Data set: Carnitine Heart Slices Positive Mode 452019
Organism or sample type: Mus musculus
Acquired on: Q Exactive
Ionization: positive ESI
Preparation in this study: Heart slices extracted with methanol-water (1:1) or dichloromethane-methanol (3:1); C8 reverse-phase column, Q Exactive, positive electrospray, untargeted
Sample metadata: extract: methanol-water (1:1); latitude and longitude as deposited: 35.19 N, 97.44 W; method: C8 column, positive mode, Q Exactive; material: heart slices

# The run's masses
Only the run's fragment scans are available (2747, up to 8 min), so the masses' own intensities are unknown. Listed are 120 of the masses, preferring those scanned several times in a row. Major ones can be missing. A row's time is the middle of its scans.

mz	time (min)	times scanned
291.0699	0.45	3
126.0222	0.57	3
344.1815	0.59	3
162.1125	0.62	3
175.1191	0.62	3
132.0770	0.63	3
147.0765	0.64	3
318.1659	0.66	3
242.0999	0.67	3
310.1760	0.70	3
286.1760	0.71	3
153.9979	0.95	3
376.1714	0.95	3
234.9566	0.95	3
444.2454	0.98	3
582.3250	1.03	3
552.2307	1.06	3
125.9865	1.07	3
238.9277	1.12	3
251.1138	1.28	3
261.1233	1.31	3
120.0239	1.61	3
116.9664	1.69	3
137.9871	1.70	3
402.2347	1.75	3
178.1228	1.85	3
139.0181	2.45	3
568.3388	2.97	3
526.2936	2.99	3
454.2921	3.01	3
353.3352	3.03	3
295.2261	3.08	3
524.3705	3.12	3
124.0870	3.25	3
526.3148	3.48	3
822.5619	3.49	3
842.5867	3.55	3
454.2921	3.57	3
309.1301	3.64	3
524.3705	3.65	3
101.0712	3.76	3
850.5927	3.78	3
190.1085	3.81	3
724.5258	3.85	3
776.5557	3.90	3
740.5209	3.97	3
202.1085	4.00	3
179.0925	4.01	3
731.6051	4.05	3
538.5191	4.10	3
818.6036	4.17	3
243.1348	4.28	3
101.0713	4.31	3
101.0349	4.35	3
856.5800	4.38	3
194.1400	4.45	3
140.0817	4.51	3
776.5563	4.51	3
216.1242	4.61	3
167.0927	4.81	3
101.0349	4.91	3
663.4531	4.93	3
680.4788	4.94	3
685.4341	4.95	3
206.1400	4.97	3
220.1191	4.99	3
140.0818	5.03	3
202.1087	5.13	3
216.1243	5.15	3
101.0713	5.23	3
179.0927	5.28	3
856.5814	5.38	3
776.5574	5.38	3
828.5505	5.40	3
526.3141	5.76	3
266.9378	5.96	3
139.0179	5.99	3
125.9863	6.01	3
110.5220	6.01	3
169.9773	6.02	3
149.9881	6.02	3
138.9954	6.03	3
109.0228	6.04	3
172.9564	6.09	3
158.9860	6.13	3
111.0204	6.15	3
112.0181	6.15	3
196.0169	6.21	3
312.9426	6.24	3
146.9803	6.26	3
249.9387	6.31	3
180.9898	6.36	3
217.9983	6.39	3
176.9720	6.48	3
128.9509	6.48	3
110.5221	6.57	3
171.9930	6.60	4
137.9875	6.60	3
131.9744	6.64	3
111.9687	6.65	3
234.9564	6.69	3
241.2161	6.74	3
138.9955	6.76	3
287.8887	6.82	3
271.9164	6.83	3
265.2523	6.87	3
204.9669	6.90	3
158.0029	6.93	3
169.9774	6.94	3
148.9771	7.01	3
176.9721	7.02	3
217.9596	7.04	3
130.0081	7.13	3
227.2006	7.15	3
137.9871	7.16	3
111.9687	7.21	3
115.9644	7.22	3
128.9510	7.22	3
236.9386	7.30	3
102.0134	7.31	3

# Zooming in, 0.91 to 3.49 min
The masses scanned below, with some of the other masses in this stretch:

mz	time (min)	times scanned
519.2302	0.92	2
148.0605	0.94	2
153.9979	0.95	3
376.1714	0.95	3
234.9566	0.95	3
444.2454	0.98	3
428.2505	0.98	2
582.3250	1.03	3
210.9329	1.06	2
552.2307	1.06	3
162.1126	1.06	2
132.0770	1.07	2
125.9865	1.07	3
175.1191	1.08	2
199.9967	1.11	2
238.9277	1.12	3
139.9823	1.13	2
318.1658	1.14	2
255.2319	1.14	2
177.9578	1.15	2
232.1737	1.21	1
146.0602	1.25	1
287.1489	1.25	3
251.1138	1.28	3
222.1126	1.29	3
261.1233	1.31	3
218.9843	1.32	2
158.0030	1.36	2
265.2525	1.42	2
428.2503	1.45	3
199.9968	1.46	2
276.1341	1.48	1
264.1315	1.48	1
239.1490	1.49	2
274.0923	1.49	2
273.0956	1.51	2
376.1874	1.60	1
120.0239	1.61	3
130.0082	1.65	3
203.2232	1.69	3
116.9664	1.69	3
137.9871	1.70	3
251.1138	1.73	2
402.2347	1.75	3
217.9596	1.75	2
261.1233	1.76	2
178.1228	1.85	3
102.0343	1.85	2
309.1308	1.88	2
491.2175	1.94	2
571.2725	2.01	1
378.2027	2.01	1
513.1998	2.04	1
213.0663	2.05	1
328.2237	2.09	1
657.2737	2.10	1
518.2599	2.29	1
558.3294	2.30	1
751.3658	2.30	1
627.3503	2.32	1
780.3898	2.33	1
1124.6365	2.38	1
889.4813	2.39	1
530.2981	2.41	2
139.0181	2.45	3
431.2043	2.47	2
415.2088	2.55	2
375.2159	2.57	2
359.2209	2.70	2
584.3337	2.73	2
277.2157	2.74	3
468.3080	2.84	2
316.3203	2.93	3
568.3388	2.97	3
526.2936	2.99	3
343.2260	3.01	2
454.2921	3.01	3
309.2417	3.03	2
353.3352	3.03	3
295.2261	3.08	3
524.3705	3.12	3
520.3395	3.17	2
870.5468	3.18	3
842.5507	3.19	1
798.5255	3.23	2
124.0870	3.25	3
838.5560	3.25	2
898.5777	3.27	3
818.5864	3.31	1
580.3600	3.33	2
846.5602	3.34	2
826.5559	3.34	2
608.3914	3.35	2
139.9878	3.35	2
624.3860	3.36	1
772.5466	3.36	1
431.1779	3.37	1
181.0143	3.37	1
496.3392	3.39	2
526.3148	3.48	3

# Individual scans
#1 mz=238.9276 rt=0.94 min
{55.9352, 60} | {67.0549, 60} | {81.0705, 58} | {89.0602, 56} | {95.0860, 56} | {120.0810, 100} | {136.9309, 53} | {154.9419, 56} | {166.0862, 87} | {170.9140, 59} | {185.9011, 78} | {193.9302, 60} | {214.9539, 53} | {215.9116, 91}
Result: Likely inorganic or metal-containing ion. A better scan would help confirm this.

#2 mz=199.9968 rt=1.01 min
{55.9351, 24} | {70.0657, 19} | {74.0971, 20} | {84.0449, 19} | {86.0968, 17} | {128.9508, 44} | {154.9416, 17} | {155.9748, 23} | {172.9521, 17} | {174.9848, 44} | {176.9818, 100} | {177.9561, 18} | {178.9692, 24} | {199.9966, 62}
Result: Likely inorganic or metal-containing ion.

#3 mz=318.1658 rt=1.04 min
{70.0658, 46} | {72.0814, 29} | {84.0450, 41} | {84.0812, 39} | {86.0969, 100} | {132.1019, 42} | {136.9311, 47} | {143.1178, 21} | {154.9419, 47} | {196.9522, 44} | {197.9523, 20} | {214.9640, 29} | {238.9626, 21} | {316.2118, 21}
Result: Tentative composition C13H24N3O6+.
Structure candidates for C13H23N3O6 [M+H]+, most likely first:
  Glu-Gly-Ile, CCC(C)C(NC(=O)CNC(=O)C(N)CCC(=O)O)C(=O)O: 0.15
  Gly-Glu-Ile, CCC(C)C(NC(=O)C(CCC(=O)O)NC(=O)CN)C(=O)O: 0.08
  Leu-Gly-Glu, CC(C)CC(N)C(=O)NCC(=O)NC(CCC(=O)O)C(=O)O: 0.05
  not listed: 0.72
Peak formulas, by exact mass:
  m/z 70.0658 C4H8N+
  m/z 72.0814 C4H10N+
  m/z 84.0450 C4H6NO+
  m/z 84.0812 C5H10N+
  m/z 86.0969 C5H12N+
  m/z 132.1019 C6H14NO2+
  m/z 143.1178 C7H15N2O+

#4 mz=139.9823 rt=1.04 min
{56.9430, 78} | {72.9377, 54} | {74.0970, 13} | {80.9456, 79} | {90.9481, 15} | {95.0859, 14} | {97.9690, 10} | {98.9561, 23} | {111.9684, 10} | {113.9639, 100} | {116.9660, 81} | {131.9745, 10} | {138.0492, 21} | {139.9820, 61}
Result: Likely inorganic or metal-containing ion.

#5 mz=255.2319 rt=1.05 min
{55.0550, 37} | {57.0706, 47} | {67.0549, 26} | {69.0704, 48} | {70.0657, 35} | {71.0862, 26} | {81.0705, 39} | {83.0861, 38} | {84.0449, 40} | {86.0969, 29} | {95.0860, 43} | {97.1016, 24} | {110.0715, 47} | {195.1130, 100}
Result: Small ions: 97.1016 C7H13+, 95.0860 C7H11+, 83.0861 C6H11+, 81.0705 C6H9+, 71.0862 C5H11+, 69.0704 C5H9+, 67.0549 C5H7+, 57.0706 C4H9+, 55.0550 C4H7+.

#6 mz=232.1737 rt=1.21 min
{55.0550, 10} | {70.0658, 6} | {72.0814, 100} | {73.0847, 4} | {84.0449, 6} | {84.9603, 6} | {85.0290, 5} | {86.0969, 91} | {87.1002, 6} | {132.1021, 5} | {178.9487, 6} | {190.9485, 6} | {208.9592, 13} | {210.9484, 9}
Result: Small ions: 86.0969 C5H12N+, 72.0814 C4H10N+, 70.0658 C4H8N+, 55.0550 C4H7+. Often a marker: 86.0969 (leucine or isoleucine immonium); isomers are possible. Tentative formulas, best first: C12H26NOS+ 0.26.

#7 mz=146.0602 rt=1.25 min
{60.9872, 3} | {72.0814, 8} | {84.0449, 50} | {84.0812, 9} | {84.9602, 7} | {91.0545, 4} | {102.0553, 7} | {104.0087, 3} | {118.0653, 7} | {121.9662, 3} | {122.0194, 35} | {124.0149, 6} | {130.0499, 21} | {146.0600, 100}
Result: Tentative composition C9H8NO+.

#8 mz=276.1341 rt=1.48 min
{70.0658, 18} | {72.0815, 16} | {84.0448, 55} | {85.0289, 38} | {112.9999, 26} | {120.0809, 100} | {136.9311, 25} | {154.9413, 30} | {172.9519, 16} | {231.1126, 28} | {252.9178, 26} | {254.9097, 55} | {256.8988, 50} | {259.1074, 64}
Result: Tentative composition C14H18N3O3+.
Peak formulas, by exact mass:
  m/z 70.0658 C4H8N+
  m/z 72.0815 C4H10N+
  m/z 84.0448 C4H6NO+
  m/z 85.0289 C4H5O2+
  m/z 120.0809 C8H10N+
  m/z 231.1126 C13H15N2O2+ (loss of CH3NO)
  m/z 259.1074 C14H15N2O3+ (loss of NH3)

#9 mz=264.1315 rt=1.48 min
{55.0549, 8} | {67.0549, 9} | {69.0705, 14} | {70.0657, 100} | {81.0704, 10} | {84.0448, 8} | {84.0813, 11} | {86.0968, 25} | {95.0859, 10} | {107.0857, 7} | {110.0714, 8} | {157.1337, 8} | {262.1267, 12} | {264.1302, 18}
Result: Small ions: 110.0714 C5H8N3+, 107.0857 C8H11+, 95.0859 C7H11+, 86.0968 C5H12N+, 84.0813 C5H10N+, 84.0448 C4H6NO+, 81.0704 C6H9+, 70.0657 C4H8N+, 69.0705 C5H9+, 67.0549 C5H7+, 55.0549 C4H7+. Often a marker: 86.0968 (leucine or isoleucine immonium), 70.0657 (proline immonium); isomers are possible.

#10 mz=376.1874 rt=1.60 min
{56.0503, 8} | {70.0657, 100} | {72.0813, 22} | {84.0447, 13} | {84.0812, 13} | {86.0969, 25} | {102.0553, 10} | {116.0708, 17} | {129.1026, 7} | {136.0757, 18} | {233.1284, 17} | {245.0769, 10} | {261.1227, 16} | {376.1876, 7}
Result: Tentatively Pro-Tyr-Pro, O=C(NC(Cc1ccc(O)cc1)C(=O)N1CCCC1C(=O)O)C1CCCN1 or a related isomer (C19H25N3O5, [M+H]+).
Peak formulas, by exact mass:
  m/z 56.0503 C3H6N+
  m/z 70.0657 C4H8N+
  m/z 72.0813 C4H10N+
  m/z 84.0447 C4H6NO+
  m/z 84.0812 C5H10N+
  m/z 86.0969 C5H12N+
  m/z 102.0553 C4H8NO2+
  m/z 116.0708 C5H10NO2+
  m/z 129.1026 C6H13N2O+
  m/z 136.0757 C8H10NO+
  m/z 233.1284 C13H17N2O2+
  m/z 376.1876 C19H26N3O5+ (precursor)

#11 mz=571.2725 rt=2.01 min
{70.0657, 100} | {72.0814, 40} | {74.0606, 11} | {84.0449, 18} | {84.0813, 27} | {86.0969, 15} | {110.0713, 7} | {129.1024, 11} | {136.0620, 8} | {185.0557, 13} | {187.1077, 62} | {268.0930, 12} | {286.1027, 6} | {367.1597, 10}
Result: C24H39N6O10+; most likely C24H38N6O10 as [M+H]+. No structure assigned.
Peak formulas, by exact mass:
  m/z 70.0657 C4H8N+
  m/z 72.0814 C4H10N+
  m/z 74.0606 C3H8NO+
  m/z 84.0449 C4H6NO+
  m/z 84.0813 C5H10N+
  m/z 86.0969 C5H12N+
  m/z 110.0713 C5H8N3+
  m/z 129.1024 C6H13N2O+
  m/z 136.0620 C5H6N5+
  m/z 185.0557 C7H9N2O4+
  m/z 187.1077 C8H15N2O3+
  m/z 268.0930 C11H14N3O5+

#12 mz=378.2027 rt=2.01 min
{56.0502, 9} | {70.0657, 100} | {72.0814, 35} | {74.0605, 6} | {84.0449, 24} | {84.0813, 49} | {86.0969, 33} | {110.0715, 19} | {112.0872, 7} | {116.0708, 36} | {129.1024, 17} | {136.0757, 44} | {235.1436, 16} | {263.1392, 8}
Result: Tentatively Tyr-Val-Pro, CC(C)C(NC(=O)C(N)Cc1ccc(O)cc1)C(=O)N1CCCC1C(=O)O or a related isomer (C19H27N3O5, [M+H]+).
Peak formulas, by exact mass:
  m/z 56.0502 C3H6N+
  m/z 70.0657 C4H8N+
  m/z 72.0814 C4H10N+
  m/z 74.0605 C3H8NO+
  m/z 84.0449 C4H6NO+
  m/z 84.0813 C5H10N+
  m/z 86.0969 C5H12N+
  m/z 110.0715 C5H8N3+
  m/z 112.0872 C5H10N3+
  m/z 116.0708 C5H10NO2+
  m/z 129.1024 C6H13N2O+
  m/z 136.0757 C8H10NO+
  m/z 235.1436 C13H19N2O2+
  m/z 263.1392 C14H19N2O3+

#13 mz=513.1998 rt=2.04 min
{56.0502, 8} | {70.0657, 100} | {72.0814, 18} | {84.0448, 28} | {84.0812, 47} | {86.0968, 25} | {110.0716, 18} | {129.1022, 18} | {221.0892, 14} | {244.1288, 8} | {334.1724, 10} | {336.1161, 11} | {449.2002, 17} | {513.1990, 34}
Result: C20H34N4NaO8S+; most likely C20H34N4O8S as [M+Na]+. No structure assigned. Class: Polypeptides. This ion alone may not settle the call.
Peak formulas, by exact mass:
  m/z 56.0502 C3H6N+
  m/z 70.0657 C4H8N+
  m/z 72.0814 C4H10N+
  m/z 84.0448 C4H6NO+
  m/z 84.0812 C5H10N+
  m/z 86.0968 C5H12N+
  m/z 110.0716 C5H8N3+
  m/z 129.1022 C6H13N2O+
  m/z 221.0892 C6H13N4O5+
  m/z 449.2002 C19H30N4NaO7+ (loss of CH4OS)
  m/z 513.1990 C20H34N4NaO8S+ (precursor)

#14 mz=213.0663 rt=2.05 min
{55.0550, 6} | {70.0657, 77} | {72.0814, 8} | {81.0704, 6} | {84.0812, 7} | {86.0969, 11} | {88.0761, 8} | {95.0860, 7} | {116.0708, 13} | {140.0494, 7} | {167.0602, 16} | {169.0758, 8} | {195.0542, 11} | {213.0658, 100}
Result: Tentative formulas, best first: C12H9N2O2+ 0.63. If right, neutral C12H8N2O2, [M+H]+. If C12H9N2O2+: assigned product ions: 169.0758 C11H9N2+, 167.0602 C11H7N2+, 140.0494 C10H6N+.

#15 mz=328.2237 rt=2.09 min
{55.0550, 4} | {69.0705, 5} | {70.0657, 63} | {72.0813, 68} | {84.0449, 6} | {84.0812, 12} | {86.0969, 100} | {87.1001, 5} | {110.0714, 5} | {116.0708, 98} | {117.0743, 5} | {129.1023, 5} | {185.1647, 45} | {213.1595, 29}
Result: C16H30N3O4+; most likely C16H29N3O4 as [M+H]+. No structure assigned.
Structure candidates for C16H29N3O4 [M+H]+, most likely first:
  Ile-Val-Pro, CCC(C)C(N)C(=O)NC(C(=O)N1CCCC1C(=O)O)C(C)C: 0.10
  Val-Ile-Pro, CCC(C)C(NC(=O)C(N)C(C)C)C(=O)N1CCCC1C(=O)O: 0.08
  Leu-Val-Pro, CC(C)CC(N)C(=O)NC(C(=O)N1CCCC1C(=O)O)C(C)C: 0.06
  Val-Leu-Pro, CC(C)CC(NC(=O)C(N)C(C)C)C(=O)N1CCCC1C(=O)O: 0.04
  not listed: 0.72
Peak formulas, by exact mass:
  m/z 55.0550 C4H7+
  m/z 69.0705 C5H9+
  m/z 70.0657 C4H8N+
  m/z 72.0813 C4H10N+
  m/z 84.0449 C4H6NO+
  m/z 84.0812 C5H10N+
  m/z 86.0969 C5H12N+
  m/z 110.0714 C5H8N3+
  m/z 116.0708 C5H10NO2+
  m/z 129.1023 C6H13N2O+
  m/z 185.1647 C10H21N2O+
  m/z 213.1595 C11H21N2O2+

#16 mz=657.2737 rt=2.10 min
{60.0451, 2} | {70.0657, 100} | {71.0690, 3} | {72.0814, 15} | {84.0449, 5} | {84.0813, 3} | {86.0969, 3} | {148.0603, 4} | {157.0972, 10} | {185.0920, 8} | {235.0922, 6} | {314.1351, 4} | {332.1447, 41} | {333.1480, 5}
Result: Tentative composition C27H41N6O13+.
Peak formulas, by exact mass:
  m/z 70.0657 C4H8N+
  m/z 72.0814 C4H10N+
  m/z 84.0449 C4H6NO+
  m/z 157.0972 C7H13N2O2+
  m/z 185.0920 C8H13N2O3+
  m/z 314.1351 C13H20N3O6+

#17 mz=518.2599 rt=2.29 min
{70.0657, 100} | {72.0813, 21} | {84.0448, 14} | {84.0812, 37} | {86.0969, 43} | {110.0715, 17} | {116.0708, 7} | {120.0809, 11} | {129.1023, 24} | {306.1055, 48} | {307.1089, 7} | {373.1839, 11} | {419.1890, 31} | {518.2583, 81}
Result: C23H37N5NaO7+; most likely C23H37N5O7 as [M+Na]+. No structure assigned.
Peak formulas, by exact mass:
  m/z 70.0657 C4H8N+
  m/z 72.0813 C4H10N+
  m/z 84.0448 C4H6NO+
  m/z 84.0812 C5H10N+
  m/z 86.0969 C5H12N+
  m/z 110.0715 C5H8N3+
  m/z 116.0708 C5H10NO2+
  m/z 120.0809 C8H10N+
  m/z 129.1023 C6H13N2O+
  m/z 518.2583 C23H37N5NaO7+ (precursor)

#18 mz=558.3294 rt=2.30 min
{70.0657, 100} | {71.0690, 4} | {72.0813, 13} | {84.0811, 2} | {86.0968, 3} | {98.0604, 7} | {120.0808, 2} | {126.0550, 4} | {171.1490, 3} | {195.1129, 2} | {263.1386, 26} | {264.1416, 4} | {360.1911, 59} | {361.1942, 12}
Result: Likely CC(C)C(N)C(=O)NC(C(=O)N1CCCC1C(=O)N1CCCC1C(=O)NC(Cc1ccccc1)C(=O)O)C(C)C or a close isomer (C29H43N5O6, [M+H]+). Class: Polypeptides.
Peak formulas, by exact mass:
  m/z 70.0657 C4H8N+
  m/z 72.0813 C4H10N+
  m/z 98.0604 C5H8NO+
  m/z 360.1911 C19H26N3O4+

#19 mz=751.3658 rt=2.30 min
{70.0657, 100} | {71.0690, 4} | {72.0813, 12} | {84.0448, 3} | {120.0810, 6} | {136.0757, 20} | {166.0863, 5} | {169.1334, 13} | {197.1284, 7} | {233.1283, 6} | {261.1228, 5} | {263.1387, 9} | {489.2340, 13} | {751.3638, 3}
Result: Tentatively CC(C)C(NC(=O)C1CCCN1C(=O)C(N)Cc1ccc(O)cc1)C(=O)NC(CCC(=O)O)C(=O)N1CCCC1C(=O)NC(Cc1ccccc1)C(=O)O or a related isomer (C38H50N6O10, [M+H]+).
Peak formulas, by exact mass:
  m/z 70.0657 C4H8N+
  m/z 72.0813 C4H10N+
  m/z 120.0810 C8H10N+
  m/z 136.0757 C8H10NO+
  m/z 166.0863 C9H12NO2+
  m/z 169.1334 C9H17N2O+
  m/z 197.1284 C10H17N2O2+
  m/z 233.1283 C13H17N2O2+
  m/z 751.3638 C38H51N6O10+ (precursor)

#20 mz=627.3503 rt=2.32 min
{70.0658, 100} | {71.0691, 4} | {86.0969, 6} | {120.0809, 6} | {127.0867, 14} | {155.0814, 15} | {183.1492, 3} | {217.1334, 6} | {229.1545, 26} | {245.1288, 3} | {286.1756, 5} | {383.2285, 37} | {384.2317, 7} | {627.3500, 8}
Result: Likely Isoleucine, L-prolyl-phenylalanyl-prolylglycyl-prolyl-, CCC(C)C(NC(=O)C1CCCN1C(=O)CNC(=O)C1CCCN1C(=O)C(Cc1ccccc1)NC(=O)C1CCCN1)C(=O)O or a close isomer (C32H46N6O7, [M+H]+). Class: Polypeptides.
Peak formulas, by exact mass:
  m/z 70.0658 C4H8N+
  m/z 86.0969 C5H12N+
  m/z 120.0809 C8H10N+
  m/z 127.0867 C6H11N2O+
  m/z 155.0814 C7H11N2O2+
  m/z 217.1334 C13H17N2O+
  m/z 229.1545 C11H21N2O3+
  m/z 383.2285 C18H31N4O5+
  m/z 627.3500 C32H47N6O7+ (precursor)

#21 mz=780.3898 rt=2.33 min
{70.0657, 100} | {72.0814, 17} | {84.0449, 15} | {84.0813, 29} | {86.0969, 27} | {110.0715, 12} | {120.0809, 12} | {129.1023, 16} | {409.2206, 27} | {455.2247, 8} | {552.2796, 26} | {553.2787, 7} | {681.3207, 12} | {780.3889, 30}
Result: C37H55N7NaO10+; most likely C37H55N7O10 as [M+Na]+. No structure assigned.
Peak formulas, by exact mass:
  m/z 70.0657 C4H8N+
  m/z 72.0814 C4H10N+
  m/z 84.0449 C4H6NO+
  m/z 84.0813 C5H10N+
  m/z 86.0969 C5H12N+
  m/z 110.0715 C5H8N3+
  m/z 120.0809 C8H10N+
  m/z 129.1023 C6H13N2O+
  m/z 681.3207 C32H46N6NaO9+ (loss of C5H9NO)
  m/z 780.3889 C37H55N7NaO10+ (precursor)

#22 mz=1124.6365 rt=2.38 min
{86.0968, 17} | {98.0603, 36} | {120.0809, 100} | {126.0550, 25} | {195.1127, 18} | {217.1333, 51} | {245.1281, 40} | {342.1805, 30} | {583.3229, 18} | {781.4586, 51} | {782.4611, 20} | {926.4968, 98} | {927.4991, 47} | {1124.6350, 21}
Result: Small ions: 120.0809 C8H10N+, 98.0603 C5H8NO+, 86.0968 C5H12N+. Often a marker: 120.0809 (phenylalanine immonium), 86.0968 (leucine or isoleucine immonium); isomers are possible.

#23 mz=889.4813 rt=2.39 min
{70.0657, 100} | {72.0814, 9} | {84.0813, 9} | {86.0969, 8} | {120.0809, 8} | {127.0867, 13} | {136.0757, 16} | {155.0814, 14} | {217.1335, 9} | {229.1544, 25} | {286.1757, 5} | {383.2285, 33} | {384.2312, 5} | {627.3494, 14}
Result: Tentatively CCC(C)C(NC(=O)C1CCCN1C(=O)CNC(=O)C1CCCN1C(=O)C(Cc1ccccc1)NC(=O)C1CCCN1C(=O)C(Cc1ccc(O)cc1)NC(=O)C(N)C(C)C)C(=O)O or a related isomer (C46H64N8O10, [M+H]+). Class: Carboxylic acids and derivatives.
Structure candidates for C46H64N8O10 [M+H]+, most likely first:
  CCC(C)C(NC(=O)C1CCCN1C(=O)CNC(=O)C1CCCN1C(=O)C(Cc1ccccc1)NC(=O)C1CCCN1C(=O)C(Cc1ccc(O)cc1)NC(=O)C(N)C(C)C)C(=O)O: 0.23
  CCC(C)C(NC(=O)C1CCCN1C(=O)CNC(=O)C1CCCN1C(=O)C(Cc1ccccc1)NC(=O)C1CCCN1C(=O)C(NC(=O)C(N)Cc1ccc(O)cc1)C(C)C)C(=O)O (in silico): 0.03
  not listed: 0.74
Peak formulas, by exact mass:
  m/z 70.0657 C4H8N+
  m/z 72.0814 C4H10N+
  m/z 84.0813 C5H10N+
  m/z 86.0969 C5H12N+
  m/z 120.0809 C8H10N+
  m/z 127.0867 C6H11N2O+
  m/z 136.0757 C8H10NO+
  m/z 155.0814 C7H11N2O2+
  m/z 217.1335 C13H17N2O+
  m/z 229.1544 C11H21N2O3+

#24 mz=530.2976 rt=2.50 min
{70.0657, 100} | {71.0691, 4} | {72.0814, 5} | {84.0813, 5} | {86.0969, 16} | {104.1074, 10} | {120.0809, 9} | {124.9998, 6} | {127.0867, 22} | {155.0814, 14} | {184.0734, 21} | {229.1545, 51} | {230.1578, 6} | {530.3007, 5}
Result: Tentatively CCC(C)C(NC(=O)C1CCCN1C(=O)CNC(=O)C1CCCN1C(=O)C(N)Cc1ccccc1)C(=O)O or a related isomer (C27H39N5O6, [M+H]+). Class: Polypeptides.
Structure candidates for C27H39N5O6 [M+H]+, most likely first:
  CCC(C)C(NC(=O)C1CCCN1C(=O)CNC(=O)C1CCCN1C(=O)C(N)Cc1ccccc1)C(=O)O: 0.40
  CC(C)CC(NC(=O)C1CCCN1C(=O)CNC(=O)C1CCCN1C(=O)C(N)Cc1ccccc1)C(=O)O (in silico): 0.04
  not listed: 0.56
Peak formulas, by exact mass:
  m/z 70.0657 C4H8N+
  m/z 72.0814 C4H10N+
  m/z 84.0813 C5H10N+
  m/z 86.0969 C5H12N+
  m/z 104.1074 C5H14NO+
  m/z 120.0809 C8H10N+
  m/z 127.0867 C6H11N2O+
  m/z 155.0814 C7H11N2O2+
  m/z 229.1545 C11H21N2O3+
  m/z 530.3007 C27H40N5O6+ (precursor)

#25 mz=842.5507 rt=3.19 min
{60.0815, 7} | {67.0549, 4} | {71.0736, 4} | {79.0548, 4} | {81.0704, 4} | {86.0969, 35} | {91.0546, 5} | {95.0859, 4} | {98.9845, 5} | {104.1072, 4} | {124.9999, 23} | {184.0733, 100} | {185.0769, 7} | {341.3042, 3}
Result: Ion formula C43H82NNaO11P+; adduct and structure open. This ion alone may not settle the call.
Peak formulas, by exact mass:
  m/z 60.0815 C3H10N+
  m/z 67.0549 C5H7+
  m/z 79.0548 C6H7+
  m/z 81.0704 C6H9+
  m/z 86.0969 C5H12N+
  m/z 91.0546 C7H7+

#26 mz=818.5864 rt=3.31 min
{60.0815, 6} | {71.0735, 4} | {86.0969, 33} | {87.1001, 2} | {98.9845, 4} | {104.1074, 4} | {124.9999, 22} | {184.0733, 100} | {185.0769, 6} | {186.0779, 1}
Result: Tentatively the lipid PC 36:2;O2 (C44H84NO10P, [M+H]+).
Peak formulas, by exact mass:
  m/z 60.0815 C3H10N+
  m/z 86.0969 C5H12N+
  m/z 124.9999 C2H6O4P+
  m/z 184.0733 C5H15NO4P+

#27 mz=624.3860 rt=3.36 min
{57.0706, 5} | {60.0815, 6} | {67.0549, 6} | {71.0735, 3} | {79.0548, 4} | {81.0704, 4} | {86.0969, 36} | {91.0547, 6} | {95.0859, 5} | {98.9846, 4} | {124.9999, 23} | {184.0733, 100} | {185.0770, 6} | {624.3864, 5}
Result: Tentatively the lipid PC 22:1;O2 (C30H58NO10P, [M+H]+).
Peak formulas, by exact mass:
  m/z 57.0706 C4H9+
  m/z 60.0815 C3H10N+
  m/z 67.0549 C5H7+
  m/z 81.0704 C6H9+
  m/z 86.0969 C5H12N+
  m/z 91.0547 C7H7+
  m/z 95.0859 C7H11+
  m/z 124.9999 C2H6O4P+
  m/z 184.0733 C5H15NO4P+
  m/z 624.3864 C30H59NO10P+ (precursor)

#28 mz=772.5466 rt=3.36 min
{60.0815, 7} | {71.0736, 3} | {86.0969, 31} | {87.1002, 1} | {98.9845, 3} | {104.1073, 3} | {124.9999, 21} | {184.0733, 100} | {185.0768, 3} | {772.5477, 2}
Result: Likely the lipid PC 34:3;O (C42H78NO9P, [M+H]+).
Peak formulas, by exact mass:
  m/z 60.0815 C3H10N+
  m/z 86.0969 C5H12N+
  m/z 124.9999 C2H6O4P+
  m/z 184.0733 C5H15NO4P+
  m/z 772.5477 C42H79NO9P+ (precursor)

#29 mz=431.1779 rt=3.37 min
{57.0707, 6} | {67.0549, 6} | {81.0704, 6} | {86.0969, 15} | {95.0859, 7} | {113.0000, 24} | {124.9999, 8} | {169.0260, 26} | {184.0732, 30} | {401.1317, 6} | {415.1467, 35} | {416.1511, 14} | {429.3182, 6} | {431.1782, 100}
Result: Small ions: 95.0859 C7H11+, 86.0969 C5H12N+, 81.0704 C6H9+, 67.0549 C5H7+, 57.0707 C4H9+. Tentative formulas, best first: C20H28N2NaO7+ 0.09.

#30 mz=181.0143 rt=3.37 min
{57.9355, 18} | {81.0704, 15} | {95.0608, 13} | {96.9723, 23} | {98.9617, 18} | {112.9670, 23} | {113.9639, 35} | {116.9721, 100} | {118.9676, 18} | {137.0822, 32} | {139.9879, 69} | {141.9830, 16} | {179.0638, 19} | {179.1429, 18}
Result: Likely inorganic or metal-containing ion. A better scan would help confirm this.

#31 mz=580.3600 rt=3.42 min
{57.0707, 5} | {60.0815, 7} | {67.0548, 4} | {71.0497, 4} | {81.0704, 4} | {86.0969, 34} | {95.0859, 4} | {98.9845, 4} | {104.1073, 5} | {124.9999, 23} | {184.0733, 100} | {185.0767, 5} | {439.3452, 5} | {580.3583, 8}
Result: C28H55NO9P+; most likely C28H54NO9P as [M+H]+. No structure assigned.
Peak formulas, by exact mass:
  m/z 57.0707 C4H9+
  m/z 60.0815 C3H10N+
  m/z 67.0548 C5H7+
  m/z 81.0704 C6H9+
  m/z 86.0969 C5H12N+
  m/z 95.0859 C7H11+
  m/z 98.9845 H4O4P+
  m/z 104.1073 C5H14NO+
  m/z 124.9999 C2H6O4P+
  m/z 184.0733 C5H15NO4P+
  m/z 439.3452 C26H47O5+
  m/z 580.3583 C28H55NO9P+ (precursor)

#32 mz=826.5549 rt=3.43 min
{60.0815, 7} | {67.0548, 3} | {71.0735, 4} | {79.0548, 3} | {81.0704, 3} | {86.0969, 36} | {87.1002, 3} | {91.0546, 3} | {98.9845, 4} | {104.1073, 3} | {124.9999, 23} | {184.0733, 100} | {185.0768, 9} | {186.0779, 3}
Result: Small ions: 86.0969 C5H12N+, 60.0815 C3H10N+.

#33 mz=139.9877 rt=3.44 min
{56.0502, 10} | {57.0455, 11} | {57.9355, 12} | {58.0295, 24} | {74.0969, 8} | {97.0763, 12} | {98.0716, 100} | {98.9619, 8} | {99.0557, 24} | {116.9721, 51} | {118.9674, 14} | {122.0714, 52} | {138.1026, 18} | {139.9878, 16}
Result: No confident match or formula.

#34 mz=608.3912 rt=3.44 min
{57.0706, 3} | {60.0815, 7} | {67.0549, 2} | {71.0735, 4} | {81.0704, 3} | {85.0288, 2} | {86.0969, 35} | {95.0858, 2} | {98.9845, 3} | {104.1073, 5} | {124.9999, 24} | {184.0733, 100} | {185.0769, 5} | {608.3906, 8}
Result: Tentatively the lipid PC 22:1;O (C30H58NO9P, [M+H]+).
Peak formulas, by exact mass:
  m/z 60.0815 C3H10N+
  m/z 86.0969 C5H12N+
  m/z 104.1073 C5H14NO+
  m/z 124.9999 C2H6O4P+
  m/z 184.0733 C5H15NO4P+
  m/z 608.3906 C30H59NO9P+ (precursor)

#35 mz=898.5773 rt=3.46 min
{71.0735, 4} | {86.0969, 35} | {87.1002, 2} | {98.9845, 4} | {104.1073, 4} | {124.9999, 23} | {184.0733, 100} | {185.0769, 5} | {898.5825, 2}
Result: Tentative composition C48H85NO12P+. This ion alone may not settle the call.
Peak formulas, by exact mass:
  m/z 86.0969 C5H12N+
  m/z 124.9999 C2H6O4P+
  m/z 184.0733 C5H15NO4P+
  m/z 898.5825 C48H85NO12P+ (precursor)

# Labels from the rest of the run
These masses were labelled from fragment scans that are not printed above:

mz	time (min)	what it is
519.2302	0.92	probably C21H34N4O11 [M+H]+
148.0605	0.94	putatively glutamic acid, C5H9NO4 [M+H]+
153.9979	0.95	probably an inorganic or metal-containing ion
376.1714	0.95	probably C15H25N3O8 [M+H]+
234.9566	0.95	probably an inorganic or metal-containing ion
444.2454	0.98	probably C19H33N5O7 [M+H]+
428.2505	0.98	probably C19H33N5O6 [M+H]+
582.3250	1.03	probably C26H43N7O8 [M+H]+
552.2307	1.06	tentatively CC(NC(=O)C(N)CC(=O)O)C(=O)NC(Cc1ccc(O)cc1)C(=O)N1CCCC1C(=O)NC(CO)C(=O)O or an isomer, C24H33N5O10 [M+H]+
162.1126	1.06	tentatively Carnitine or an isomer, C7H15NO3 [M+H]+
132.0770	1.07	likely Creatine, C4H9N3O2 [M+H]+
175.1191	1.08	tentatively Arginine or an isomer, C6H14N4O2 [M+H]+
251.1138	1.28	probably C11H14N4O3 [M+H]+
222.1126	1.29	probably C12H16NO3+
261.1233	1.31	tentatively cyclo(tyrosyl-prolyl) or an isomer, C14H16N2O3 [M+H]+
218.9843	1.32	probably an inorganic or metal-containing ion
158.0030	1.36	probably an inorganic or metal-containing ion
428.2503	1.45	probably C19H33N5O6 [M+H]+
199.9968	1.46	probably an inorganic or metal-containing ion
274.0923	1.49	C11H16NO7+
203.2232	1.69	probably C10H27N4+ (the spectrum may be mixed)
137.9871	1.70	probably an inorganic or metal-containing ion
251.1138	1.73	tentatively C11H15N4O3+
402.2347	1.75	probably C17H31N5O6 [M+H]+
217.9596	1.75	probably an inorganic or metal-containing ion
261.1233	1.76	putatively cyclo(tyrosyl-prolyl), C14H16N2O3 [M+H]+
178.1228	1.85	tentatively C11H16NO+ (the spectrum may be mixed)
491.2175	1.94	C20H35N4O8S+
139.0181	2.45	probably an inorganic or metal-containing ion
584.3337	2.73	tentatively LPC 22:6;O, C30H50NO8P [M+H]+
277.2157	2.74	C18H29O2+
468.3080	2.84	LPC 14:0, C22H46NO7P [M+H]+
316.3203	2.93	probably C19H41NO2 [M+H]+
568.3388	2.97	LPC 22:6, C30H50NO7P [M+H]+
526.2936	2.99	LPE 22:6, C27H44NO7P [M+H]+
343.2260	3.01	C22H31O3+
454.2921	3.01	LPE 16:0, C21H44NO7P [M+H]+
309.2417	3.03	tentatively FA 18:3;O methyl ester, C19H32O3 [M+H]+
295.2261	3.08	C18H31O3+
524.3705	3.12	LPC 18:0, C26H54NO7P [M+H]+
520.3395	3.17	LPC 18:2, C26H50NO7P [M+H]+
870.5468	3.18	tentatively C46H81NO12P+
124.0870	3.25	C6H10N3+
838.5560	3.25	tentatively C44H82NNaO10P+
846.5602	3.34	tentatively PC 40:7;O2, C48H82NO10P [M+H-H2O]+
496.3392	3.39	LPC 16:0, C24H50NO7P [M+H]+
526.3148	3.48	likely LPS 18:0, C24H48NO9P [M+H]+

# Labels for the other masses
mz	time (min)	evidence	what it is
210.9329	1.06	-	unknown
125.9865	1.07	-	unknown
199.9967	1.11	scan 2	probably an inorganic or metal-containing ion
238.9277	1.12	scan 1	probably an inorganic or metal-containing ion
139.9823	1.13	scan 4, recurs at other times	probably an inorganic or metal-containing ion (perhaps background, or a peak's tail)
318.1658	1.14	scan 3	tentatively C13H24N3O6+
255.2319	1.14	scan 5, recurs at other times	unknown (perhaps background, or a peak's tail)
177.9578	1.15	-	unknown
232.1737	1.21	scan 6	unknown
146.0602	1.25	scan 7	tentatively C9H8NO+
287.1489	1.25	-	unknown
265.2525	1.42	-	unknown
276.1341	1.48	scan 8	tentatively C14H18N3O3+
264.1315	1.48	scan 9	unknown
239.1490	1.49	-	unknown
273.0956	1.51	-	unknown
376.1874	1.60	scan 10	tentatively Pro-Tyr-Pro or an isomer, C19H25N3O5 [M+H]+
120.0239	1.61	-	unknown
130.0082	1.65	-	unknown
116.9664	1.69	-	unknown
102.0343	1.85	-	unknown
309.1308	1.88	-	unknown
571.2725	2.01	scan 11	probably C24H38N6O10 [M+H]+
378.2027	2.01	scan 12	tentatively Tyr-Val-Pro or an isomer, C19H27N3O5 [M+H]+
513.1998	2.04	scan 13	probably C20H34N4O8S [M+Na]+
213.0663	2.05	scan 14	unknown
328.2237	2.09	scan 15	probably C16H29N3O4 [M+H]+
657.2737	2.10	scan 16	tentatively C27H41N6O13+
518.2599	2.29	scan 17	probably C23H37N5O7 [M+Na]+
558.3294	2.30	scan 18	likely CC(C)C(N)C(=O)NC(C(=O)N1CCCC1C(=O)N1CCCC1C(=O)NC(Cc1ccccc1)C(=O)O)C(C)C or an isomer, C29H43N5O6 [M+H]+
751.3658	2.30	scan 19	tentatively CC(C)C(NC(=O)C1CCCN1C(=O)C(N)Cc1ccc(O)cc1)C(=O)NC(CCC(=O)O)C(=O)N1CCCC1C(=O)NC(Cc1ccccc1)C(=O)O or an isomer, C38H50N6O10 [M+H]+
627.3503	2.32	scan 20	likely Isoleucine, L-prolyl-phenylalanyl-prolylglycyl-prolyl- or an isomer, C32H46N6O7 [M+H]+
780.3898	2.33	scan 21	probably C37H55N7O10 [M+Na]+
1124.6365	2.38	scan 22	unknown
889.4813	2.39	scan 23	tentatively CCC(C)C(NC(=O)C1CCCN1C(=O)CNC(=O)C1CCCN1C(=O)C(Cc1ccccc1)NC(=O)C1CCCN1C(=O)C(Cc1ccc(O)cc1)NC(=O)C(N)C(C)C)C(=O)O or an isomer, C46H64N8O10 [M+H]+
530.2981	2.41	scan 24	tentatively CCC(C)C(NC(=O)C1CCCN1C(=O)CNC(=O)C1CCCN1C(=O)C(N)Cc1ccccc1)C(=O)O or an isomer, C27H39N5O6 [M+H]+
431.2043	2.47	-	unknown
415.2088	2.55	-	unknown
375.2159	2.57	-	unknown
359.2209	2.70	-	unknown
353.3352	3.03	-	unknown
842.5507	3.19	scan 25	probably C43H82NNaO11P+
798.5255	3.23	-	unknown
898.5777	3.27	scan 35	tentatively C48H85NO12P+
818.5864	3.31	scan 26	tentatively PC 36:2;O2, C44H84NO10P [M+H]+
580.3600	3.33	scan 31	probably C28H54NO9P [M+H]+
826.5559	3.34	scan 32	unknown
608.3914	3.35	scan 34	tentatively PC 22:1;O, C30H58NO9P [M+H]+
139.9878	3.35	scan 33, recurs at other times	unknown (perhaps background, or a peak's tail)
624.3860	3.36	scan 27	tentatively PC 22:1;O2, C30H58NO10P [M+H]+
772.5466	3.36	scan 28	likely PC 34:3;O, C42H78NO9P [M+H]+
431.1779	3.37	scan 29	unknown
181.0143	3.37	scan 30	probably an inorganic or metal-containing ion